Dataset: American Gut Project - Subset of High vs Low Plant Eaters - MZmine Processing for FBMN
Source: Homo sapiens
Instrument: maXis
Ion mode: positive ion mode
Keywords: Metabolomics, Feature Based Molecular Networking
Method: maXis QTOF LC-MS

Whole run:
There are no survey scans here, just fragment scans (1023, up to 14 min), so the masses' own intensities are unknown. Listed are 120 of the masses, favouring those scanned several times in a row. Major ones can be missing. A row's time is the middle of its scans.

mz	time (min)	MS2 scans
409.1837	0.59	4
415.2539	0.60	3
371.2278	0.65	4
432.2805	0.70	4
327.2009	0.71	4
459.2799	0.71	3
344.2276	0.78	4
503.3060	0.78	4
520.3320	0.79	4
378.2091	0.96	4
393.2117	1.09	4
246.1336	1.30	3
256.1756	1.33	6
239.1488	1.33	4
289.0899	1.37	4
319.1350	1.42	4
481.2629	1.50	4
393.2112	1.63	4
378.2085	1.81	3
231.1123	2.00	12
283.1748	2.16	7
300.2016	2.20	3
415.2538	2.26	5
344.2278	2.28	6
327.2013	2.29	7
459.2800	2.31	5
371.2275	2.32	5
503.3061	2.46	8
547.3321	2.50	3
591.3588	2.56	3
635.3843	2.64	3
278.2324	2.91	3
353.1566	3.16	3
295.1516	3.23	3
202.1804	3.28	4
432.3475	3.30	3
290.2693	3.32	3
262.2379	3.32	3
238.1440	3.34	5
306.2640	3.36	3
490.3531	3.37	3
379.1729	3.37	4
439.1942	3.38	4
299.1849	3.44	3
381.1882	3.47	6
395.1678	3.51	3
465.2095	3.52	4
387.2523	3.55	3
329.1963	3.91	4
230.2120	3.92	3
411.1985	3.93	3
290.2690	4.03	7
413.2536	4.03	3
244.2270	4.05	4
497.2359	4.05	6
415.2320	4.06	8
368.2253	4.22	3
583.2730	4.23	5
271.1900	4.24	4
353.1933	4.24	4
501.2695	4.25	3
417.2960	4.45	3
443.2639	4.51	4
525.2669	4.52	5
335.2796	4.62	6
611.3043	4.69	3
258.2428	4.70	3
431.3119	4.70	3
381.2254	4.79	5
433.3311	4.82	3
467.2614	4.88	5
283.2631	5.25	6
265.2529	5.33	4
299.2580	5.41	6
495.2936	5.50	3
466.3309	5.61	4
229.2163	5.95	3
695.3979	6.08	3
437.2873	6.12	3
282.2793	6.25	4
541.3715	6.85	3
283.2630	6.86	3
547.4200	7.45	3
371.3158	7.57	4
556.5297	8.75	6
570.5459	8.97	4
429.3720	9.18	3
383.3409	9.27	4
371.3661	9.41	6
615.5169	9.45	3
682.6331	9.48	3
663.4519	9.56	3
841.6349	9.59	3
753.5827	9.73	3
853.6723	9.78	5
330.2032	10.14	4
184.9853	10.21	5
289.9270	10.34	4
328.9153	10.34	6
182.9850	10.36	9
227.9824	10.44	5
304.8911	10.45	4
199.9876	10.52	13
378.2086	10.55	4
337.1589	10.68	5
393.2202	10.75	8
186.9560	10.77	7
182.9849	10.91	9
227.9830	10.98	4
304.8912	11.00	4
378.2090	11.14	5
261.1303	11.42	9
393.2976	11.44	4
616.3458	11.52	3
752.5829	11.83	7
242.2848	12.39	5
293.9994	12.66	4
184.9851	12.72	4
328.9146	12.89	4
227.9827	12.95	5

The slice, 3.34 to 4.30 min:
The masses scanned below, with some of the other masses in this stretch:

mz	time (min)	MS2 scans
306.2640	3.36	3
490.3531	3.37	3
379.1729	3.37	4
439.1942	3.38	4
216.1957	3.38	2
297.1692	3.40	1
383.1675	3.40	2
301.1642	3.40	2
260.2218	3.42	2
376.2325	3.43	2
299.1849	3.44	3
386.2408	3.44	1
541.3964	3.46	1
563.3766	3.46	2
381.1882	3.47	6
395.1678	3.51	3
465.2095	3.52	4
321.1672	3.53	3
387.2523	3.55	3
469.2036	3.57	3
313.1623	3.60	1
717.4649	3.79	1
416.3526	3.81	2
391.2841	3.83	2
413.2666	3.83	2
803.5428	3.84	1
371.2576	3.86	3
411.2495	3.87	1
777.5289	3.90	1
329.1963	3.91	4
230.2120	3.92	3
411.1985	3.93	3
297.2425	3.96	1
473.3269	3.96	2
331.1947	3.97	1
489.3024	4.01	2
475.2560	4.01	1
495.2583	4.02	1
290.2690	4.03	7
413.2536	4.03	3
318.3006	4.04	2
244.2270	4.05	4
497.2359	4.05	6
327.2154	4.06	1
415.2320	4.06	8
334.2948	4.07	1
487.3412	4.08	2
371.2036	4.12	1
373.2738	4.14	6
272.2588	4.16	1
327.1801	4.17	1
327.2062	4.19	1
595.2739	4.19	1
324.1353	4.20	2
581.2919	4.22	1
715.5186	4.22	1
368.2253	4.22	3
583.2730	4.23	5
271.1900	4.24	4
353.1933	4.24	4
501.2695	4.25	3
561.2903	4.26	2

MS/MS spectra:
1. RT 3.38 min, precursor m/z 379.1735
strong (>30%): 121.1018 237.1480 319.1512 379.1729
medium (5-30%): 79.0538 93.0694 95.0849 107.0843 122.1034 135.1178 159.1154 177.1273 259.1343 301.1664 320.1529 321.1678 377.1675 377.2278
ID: Likely formula C18H28O7 ([M+Na]+, ion C18H28NaO7+).
Peak formulas, by exact mass: 79.0538: C6H7+; 93.0694: C7H9+; 95.0849: C7H11+; 107.0843: C8H11+; 159.1154: C12H15+; 177.1273: C12H17O+; 237.1480: C14H21O3+; 319.1512: C18H23O5+; 321.1678: C18H25O5+

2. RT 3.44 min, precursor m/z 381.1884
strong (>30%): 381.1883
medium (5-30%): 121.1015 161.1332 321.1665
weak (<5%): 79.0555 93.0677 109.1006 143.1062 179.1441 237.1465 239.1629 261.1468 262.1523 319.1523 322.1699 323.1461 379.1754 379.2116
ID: Likely formula C18H30O7 ([M+Na]+, ion C18H30NaO7+).
Peak formulas, by exact mass: 109.1006: C8H13+; 121.1015: C9H13+; 143.1062: C8H15O2+; 237.1465: C14H21O3+; 239.1629: C14H23O3+; 261.1468: C16H21O3+; 321.1665: C16H26NaO5+ (loss of C2H4O2); 381.1883: C18H30NaO7+ (precursor)

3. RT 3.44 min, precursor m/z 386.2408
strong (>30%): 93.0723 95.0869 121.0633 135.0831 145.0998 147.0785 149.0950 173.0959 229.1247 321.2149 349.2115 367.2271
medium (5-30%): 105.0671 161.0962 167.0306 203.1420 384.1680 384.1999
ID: By mass alone: 149.0950 C10H13O+, 145.0998 C11H13+. Formula: undetermined. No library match.

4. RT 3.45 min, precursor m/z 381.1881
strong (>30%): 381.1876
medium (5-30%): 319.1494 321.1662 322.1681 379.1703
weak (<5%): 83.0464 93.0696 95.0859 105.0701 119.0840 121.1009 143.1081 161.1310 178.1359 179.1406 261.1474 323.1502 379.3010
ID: Likely formula C18H30O7 ([M+Na]+, ion C18H30NaO7+).
Peak formulas, by exact mass: 83.0464: C3H8NaO+; 93.0696: C7H9+; 95.0859: C7H11+; 105.0701: C8H9+; 119.0840: C9H11+; 121.1009: C9H13+; 161.1310: C12H17+; 179.1406: C10H20NaO+; 261.1474: C16H21O3+; 319.1494: C16H24NaO5+ (loss of C2H6O2); 321.1662: C16H26NaO5+ (loss of C2H4O2); 381.1876: C18H30NaO7+ (precursor)
Chance of each structure for C18H30O7 [M+Na]+: 2-[6-(2,4-diacetyloxybutyl)-3-methyloxan-2-yl]ethyl acetate, CC(=O)OCCC(CC1CCC(C)C(CCOC(C)=O)O1)OC(C)=O 18%; something else 82%

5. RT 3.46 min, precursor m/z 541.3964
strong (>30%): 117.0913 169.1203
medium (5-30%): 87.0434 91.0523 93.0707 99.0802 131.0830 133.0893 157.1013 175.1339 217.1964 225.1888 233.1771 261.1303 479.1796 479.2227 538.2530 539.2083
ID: By mass alone: 99.0802 C6H11O+, 87.0434 C4H7O2+. Formula: undetermined. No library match.

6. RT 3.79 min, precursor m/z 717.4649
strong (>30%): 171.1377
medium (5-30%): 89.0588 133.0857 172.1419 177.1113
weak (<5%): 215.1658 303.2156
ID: Likely CCCCCCCC(=O)OCCOCCOCCOCCOCCOCCOCCOCCOCCOCCOCCOCCOCCO (C34H68O15, [M+H]+). Likely class: Fatty Acyls.
Peak formulas, by exact mass: 89.0588: C4H9O2+; 133.0857: C6H13O3+; 171.1377: C10H19O2+; 177.1113: C8H17O4+
Chance of each structure for C34H68O15 [M+H]+: CCCCCCCC(=O)OCCOCCOCCOCCOCCOCCOCCOCCOCCOCCOCCOCCOCCO 75%; something else 25%

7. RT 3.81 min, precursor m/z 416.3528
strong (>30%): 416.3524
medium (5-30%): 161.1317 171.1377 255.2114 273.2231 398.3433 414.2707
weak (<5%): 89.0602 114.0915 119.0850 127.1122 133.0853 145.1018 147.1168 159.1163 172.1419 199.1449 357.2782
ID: Ion formula C27H46NO2+; adduct and structure open.
Peak formulas, by exact mass: 114.0915: C6H12NO+; 119.0850: C9H11+; 147.1168: C11H15+; 159.1163: C12H15+; 161.1317: C12H17+; 171.1377: C10H19O2+; 416.3524: C27H46NO2+ (precursor)

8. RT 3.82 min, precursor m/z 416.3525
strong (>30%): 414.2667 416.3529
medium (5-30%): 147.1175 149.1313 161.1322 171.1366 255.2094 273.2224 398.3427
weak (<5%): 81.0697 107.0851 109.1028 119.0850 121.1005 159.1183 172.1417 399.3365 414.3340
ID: By mass alone: 161.1322 C12H17+, 149.1313 C11H17+, 121.1005 C9H13+, 119.0850 C9H11+, 107.0851 C8H11+, 81.0697 C6H9+. Formula: undetermined. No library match.

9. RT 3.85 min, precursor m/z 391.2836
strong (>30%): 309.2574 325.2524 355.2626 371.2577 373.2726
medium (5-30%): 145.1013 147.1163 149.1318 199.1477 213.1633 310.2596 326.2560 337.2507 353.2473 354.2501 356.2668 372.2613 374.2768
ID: Ion formula C24H39O4+; adduct and structure open. May be an in-source fragment.

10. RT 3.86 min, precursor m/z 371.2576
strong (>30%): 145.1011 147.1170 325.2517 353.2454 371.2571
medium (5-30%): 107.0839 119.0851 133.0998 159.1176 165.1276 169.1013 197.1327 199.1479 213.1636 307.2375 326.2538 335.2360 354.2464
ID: Ion formula C24H35O3+; adduct and structure open.
Peak formulas, by exact mass: 119.0851: C9H11+; 133.0998: C10H13+; 145.1011: C11H13+; 147.1170: C11H15+; 169.1013: C13H13+; 199.1479: C15H19+; 213.1636: C16H21+; 325.2517: C23H33O+ (loss of CH2O2); 335.2360: C24H31O+ (loss of 2 H2O); 353.2454: C24H33O2+ (loss of H2O); 371.2571: C24H35O3+ (precursor)
Chance of each structure for C24H34O3 [M+H]+: CC(CCC(=O)O)C1CCC2C3C=CC4C=CCCC4(C)C3CC(=O)C12C (in silico) 10%; 3-Oxo-5beta-chola-8(14),11-dien-24-oic Acid, CC(CCC(=O)O)C1CCC2=C3CCC4CC(=O)CCC4(C)C3C=CC21C 4%; something else 86%

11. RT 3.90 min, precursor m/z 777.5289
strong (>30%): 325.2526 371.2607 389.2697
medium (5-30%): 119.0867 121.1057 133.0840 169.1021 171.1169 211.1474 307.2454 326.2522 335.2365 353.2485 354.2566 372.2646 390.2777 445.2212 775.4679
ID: Best ion formula, uncertain: C48H73O8+. This ion alone may not settle the call.

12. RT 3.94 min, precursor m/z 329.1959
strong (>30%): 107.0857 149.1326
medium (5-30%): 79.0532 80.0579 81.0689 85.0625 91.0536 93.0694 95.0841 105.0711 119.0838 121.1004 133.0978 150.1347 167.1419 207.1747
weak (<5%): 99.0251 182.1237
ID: Likely formula C17H28O6 ([M+H]+, ion C17H29O6+). A better scan would help confirm this.
Peak formulas, by exact mass: 79.0532: C6H7+; 81.0689: C6H9+; 91.0536: C7H7+; 93.0694: C7H9+; 95.0841: C7H11+; 107.0857: C8H11+; 121.1004: C9H13+; 149.1326: C11H17+; 167.1419: C11H19O+

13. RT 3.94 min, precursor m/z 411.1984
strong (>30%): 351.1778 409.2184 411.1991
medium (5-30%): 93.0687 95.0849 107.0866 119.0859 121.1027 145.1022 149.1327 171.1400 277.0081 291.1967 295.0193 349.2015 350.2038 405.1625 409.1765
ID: Best ion formula, uncertain: C19H32NaO8+.

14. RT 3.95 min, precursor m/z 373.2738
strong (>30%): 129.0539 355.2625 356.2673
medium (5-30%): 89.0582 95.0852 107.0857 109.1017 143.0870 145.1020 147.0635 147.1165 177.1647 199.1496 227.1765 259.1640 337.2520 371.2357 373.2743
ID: Ion formula C24H37O3+; adduct and structure open. Likely class: Steroids and steroid derivatives.
Peak formulas, by exact mass: 95.0852: C7H11+; 107.0857: C8H11+; 129.0539: C6H9O3+; 147.1165: C11H15+; 337.2520: C24H33O+ (loss of 2 H2O); 355.2625: C24H35O2+ (loss of H2O); 373.2743: C24H37O3+ (precursor)

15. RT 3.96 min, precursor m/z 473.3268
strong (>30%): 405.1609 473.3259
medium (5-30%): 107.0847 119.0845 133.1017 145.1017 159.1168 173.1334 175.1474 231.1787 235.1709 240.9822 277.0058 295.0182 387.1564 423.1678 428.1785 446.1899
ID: By mass alone: 119.0845 C9H11+, 107.0847 C8H11+. Formula: undetermined. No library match.

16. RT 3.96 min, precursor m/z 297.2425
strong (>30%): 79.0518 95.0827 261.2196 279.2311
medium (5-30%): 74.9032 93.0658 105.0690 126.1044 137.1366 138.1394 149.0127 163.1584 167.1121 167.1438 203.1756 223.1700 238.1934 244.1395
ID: Ion formula C18H33O3+; adduct and structure open. Some main peaks are unassigned, so the spectrum may be mixed.

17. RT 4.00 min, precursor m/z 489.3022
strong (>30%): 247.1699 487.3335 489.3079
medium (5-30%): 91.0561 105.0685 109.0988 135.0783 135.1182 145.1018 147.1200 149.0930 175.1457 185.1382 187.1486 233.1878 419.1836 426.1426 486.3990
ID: Formula: undetermined. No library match.

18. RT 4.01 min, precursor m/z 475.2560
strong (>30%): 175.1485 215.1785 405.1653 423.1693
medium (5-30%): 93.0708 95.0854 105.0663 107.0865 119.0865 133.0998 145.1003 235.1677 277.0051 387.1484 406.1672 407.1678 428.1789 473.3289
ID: By mass alone: 145.1003 C11H13+, 95.0854 C7H11+. Formula: undetermined. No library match.

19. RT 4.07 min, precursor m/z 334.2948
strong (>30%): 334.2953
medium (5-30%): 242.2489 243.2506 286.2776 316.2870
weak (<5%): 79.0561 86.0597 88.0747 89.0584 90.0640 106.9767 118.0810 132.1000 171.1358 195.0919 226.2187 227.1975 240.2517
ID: Best ion formula, uncertain: C18H40NO4+.

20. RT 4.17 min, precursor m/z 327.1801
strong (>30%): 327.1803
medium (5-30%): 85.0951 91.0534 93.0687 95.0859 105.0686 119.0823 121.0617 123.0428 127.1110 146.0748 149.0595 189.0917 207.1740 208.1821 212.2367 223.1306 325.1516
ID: Best ion formula, uncertain: C17H27O6+. A better scan would help confirm this.

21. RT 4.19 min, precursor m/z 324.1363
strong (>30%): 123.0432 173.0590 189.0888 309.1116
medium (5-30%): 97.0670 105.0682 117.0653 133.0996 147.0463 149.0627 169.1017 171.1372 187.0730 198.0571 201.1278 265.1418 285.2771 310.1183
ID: By mass alone: 171.1372 C10H19O2+, 123.0432 C7H7O2+, 117.0653 C4H9N2O2+. Formula: undetermined. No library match.

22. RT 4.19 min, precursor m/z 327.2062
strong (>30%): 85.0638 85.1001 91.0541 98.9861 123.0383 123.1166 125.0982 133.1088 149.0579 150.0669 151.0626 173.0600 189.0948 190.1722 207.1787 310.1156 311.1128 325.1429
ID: Best ion formula, uncertain: C20H27N2O2+.

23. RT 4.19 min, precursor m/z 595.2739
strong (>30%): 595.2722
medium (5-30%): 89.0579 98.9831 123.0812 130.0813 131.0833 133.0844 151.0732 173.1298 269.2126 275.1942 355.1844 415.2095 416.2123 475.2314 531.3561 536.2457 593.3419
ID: Best ion formula, uncertain: C28H44NaO12+. A better scan would help confirm this.

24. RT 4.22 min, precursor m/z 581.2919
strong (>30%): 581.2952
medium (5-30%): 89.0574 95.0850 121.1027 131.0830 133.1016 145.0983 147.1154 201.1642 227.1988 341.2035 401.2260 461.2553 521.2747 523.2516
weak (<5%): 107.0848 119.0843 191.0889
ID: Precursor loses C6H12O6 to 401.2260. By mass alone: 107.0848 C8H11+, 95.0850 C7H11+. Formula: undetermined. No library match.

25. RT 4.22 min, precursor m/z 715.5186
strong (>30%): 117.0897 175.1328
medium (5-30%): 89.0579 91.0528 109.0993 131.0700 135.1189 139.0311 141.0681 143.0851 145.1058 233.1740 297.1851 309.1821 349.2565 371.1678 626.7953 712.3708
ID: Best ion formula, uncertain: C36H75O13+.

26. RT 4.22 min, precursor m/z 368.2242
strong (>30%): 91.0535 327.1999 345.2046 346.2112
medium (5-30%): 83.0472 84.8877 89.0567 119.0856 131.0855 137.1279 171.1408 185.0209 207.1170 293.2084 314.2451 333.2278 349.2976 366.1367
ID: By mass alone: 91.0535 C7H7+. Commonly read as 91.0535 (benzyl or tropylium), though other structures fit. Formula: undetermined. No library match.

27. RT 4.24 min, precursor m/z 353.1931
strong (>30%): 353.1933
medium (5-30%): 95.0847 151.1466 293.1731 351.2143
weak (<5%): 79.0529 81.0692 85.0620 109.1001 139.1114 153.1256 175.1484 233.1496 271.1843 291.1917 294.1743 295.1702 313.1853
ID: Likely formula C17H30O6 ([M+Na]+, ion C17H30NaO6+).
Peak formulas, by exact mass: 81.0692: C6H9+; 95.0847: C7H11+; 109.1001: C8H13+; 151.1466: C11H19+; 233.1496: C13H22NaO2+; 291.1917: C16H28NaO3+ (loss of CH2O3); 293.1731: C17H25O4+; 353.1933: C17H30NaO6+ (precursor)
Chance of each structure for C17H30O6 [M+Na]+: (3,7-diacetyloxy-2,8-dimethylnonan-5-yl) acetate, CC(=O)OC(CC(OC(C)=O)C(C)C)CC(OC(C)=O)C(C)C 11%; 2,2-bis(acetyloxymethyl)nonyl acetate, CCCCCCCC(COC(C)=O)(COC(C)=O)COC(C)=O 11%; something else 78%

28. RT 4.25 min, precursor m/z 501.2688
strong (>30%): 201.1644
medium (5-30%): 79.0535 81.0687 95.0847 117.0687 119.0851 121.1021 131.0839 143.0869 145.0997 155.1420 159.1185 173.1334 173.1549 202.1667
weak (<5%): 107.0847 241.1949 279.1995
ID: By mass alone: 155.1420 C10H19O+, 119.0851 C9H11+, 117.0687 C9H9+, 95.0847 C7H11+, 79.0535 C6H7+. Formula: undetermined. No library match.

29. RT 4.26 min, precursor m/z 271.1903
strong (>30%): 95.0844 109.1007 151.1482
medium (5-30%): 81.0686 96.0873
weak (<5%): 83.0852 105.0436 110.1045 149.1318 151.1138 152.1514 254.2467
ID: Ion formula C15H27O4+; adduct and structure open. A better scan would help confirm this.
Peak formulas, by exact mass: 81.0686: C6H9+; 95.0844: C7H11+; 109.1007: C8H13+; 151.1482: C11H19+

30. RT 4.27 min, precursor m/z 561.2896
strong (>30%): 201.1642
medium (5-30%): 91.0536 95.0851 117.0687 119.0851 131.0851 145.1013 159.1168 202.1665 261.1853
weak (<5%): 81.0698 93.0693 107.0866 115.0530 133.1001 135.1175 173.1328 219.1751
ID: By mass alone: 131.0851 C10H11+, 119.0851 C9H11+, 95.0851 C7H11+, 91.0536 C7H7+. Formula: undetermined. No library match.

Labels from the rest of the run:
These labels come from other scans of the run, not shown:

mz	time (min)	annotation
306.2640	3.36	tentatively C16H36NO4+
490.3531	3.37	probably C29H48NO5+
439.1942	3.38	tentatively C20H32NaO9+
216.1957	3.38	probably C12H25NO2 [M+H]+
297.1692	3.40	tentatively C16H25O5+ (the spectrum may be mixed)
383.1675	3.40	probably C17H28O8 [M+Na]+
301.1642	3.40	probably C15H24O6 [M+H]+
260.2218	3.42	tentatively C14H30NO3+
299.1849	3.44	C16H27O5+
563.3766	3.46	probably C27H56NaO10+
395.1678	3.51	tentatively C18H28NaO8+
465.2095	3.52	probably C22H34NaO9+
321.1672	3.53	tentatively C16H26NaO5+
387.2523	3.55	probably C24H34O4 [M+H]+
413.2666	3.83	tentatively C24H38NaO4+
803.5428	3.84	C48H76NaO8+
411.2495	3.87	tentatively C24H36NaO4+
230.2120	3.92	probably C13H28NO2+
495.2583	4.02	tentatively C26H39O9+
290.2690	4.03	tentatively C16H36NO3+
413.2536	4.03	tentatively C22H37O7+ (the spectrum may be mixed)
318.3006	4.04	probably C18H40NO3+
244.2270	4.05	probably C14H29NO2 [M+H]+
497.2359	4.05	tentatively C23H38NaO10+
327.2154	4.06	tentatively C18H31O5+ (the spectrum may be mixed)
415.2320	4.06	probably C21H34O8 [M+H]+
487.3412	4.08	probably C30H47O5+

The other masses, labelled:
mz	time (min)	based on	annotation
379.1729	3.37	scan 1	probably C18H28O7 [M+Na]+
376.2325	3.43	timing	probably [M+NH4]+ of the molecule that gives 381.1882 (C18H30O7)
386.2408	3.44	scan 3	no label
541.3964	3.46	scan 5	no label
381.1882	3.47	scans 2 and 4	probably C18H30O7 [M+Na]+
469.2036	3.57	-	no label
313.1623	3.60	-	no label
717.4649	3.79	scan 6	likely CCCCCCCC(=O)OCCOCCOCCOCCOCCOCCOCCOCCOCCOCCOCCOCCOCCO, C34H68O15 [M+H]+, usually a lab contaminant
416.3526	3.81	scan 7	C27H46NO2+
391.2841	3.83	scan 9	probably C24H39O4+
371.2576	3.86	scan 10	C24H35O3+
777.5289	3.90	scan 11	tentatively C48H73O8+
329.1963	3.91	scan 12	probably C17H28O6 [M+H]+
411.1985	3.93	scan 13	tentatively C19H32NaO8+
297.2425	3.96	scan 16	probably C18H33O3+ (the spectrum may be mixed)
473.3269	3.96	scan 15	no label
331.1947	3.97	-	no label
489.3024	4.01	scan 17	no label
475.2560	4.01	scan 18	no label
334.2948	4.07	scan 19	tentatively C18H40NO4+
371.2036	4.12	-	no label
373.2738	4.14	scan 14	C24H37O3+
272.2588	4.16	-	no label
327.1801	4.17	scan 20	tentatively C17H27O6+
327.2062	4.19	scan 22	tentatively C20H27N2O2+
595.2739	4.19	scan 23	tentatively C28H44NaO12+
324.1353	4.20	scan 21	no label
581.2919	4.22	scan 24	no label
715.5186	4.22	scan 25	tentatively C36H75O13+
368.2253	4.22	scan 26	no label
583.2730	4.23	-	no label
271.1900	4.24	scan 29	probably C15H27O4+
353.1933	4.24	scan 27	probably C17H30O6 [M+Na]+
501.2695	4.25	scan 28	no label
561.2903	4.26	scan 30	no label

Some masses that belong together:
- At 3.47 min, 2 masses probably come from one molecule, C18H30O7: 381.1882 [M+Na]+ and 376.2325 [M+NH4]+.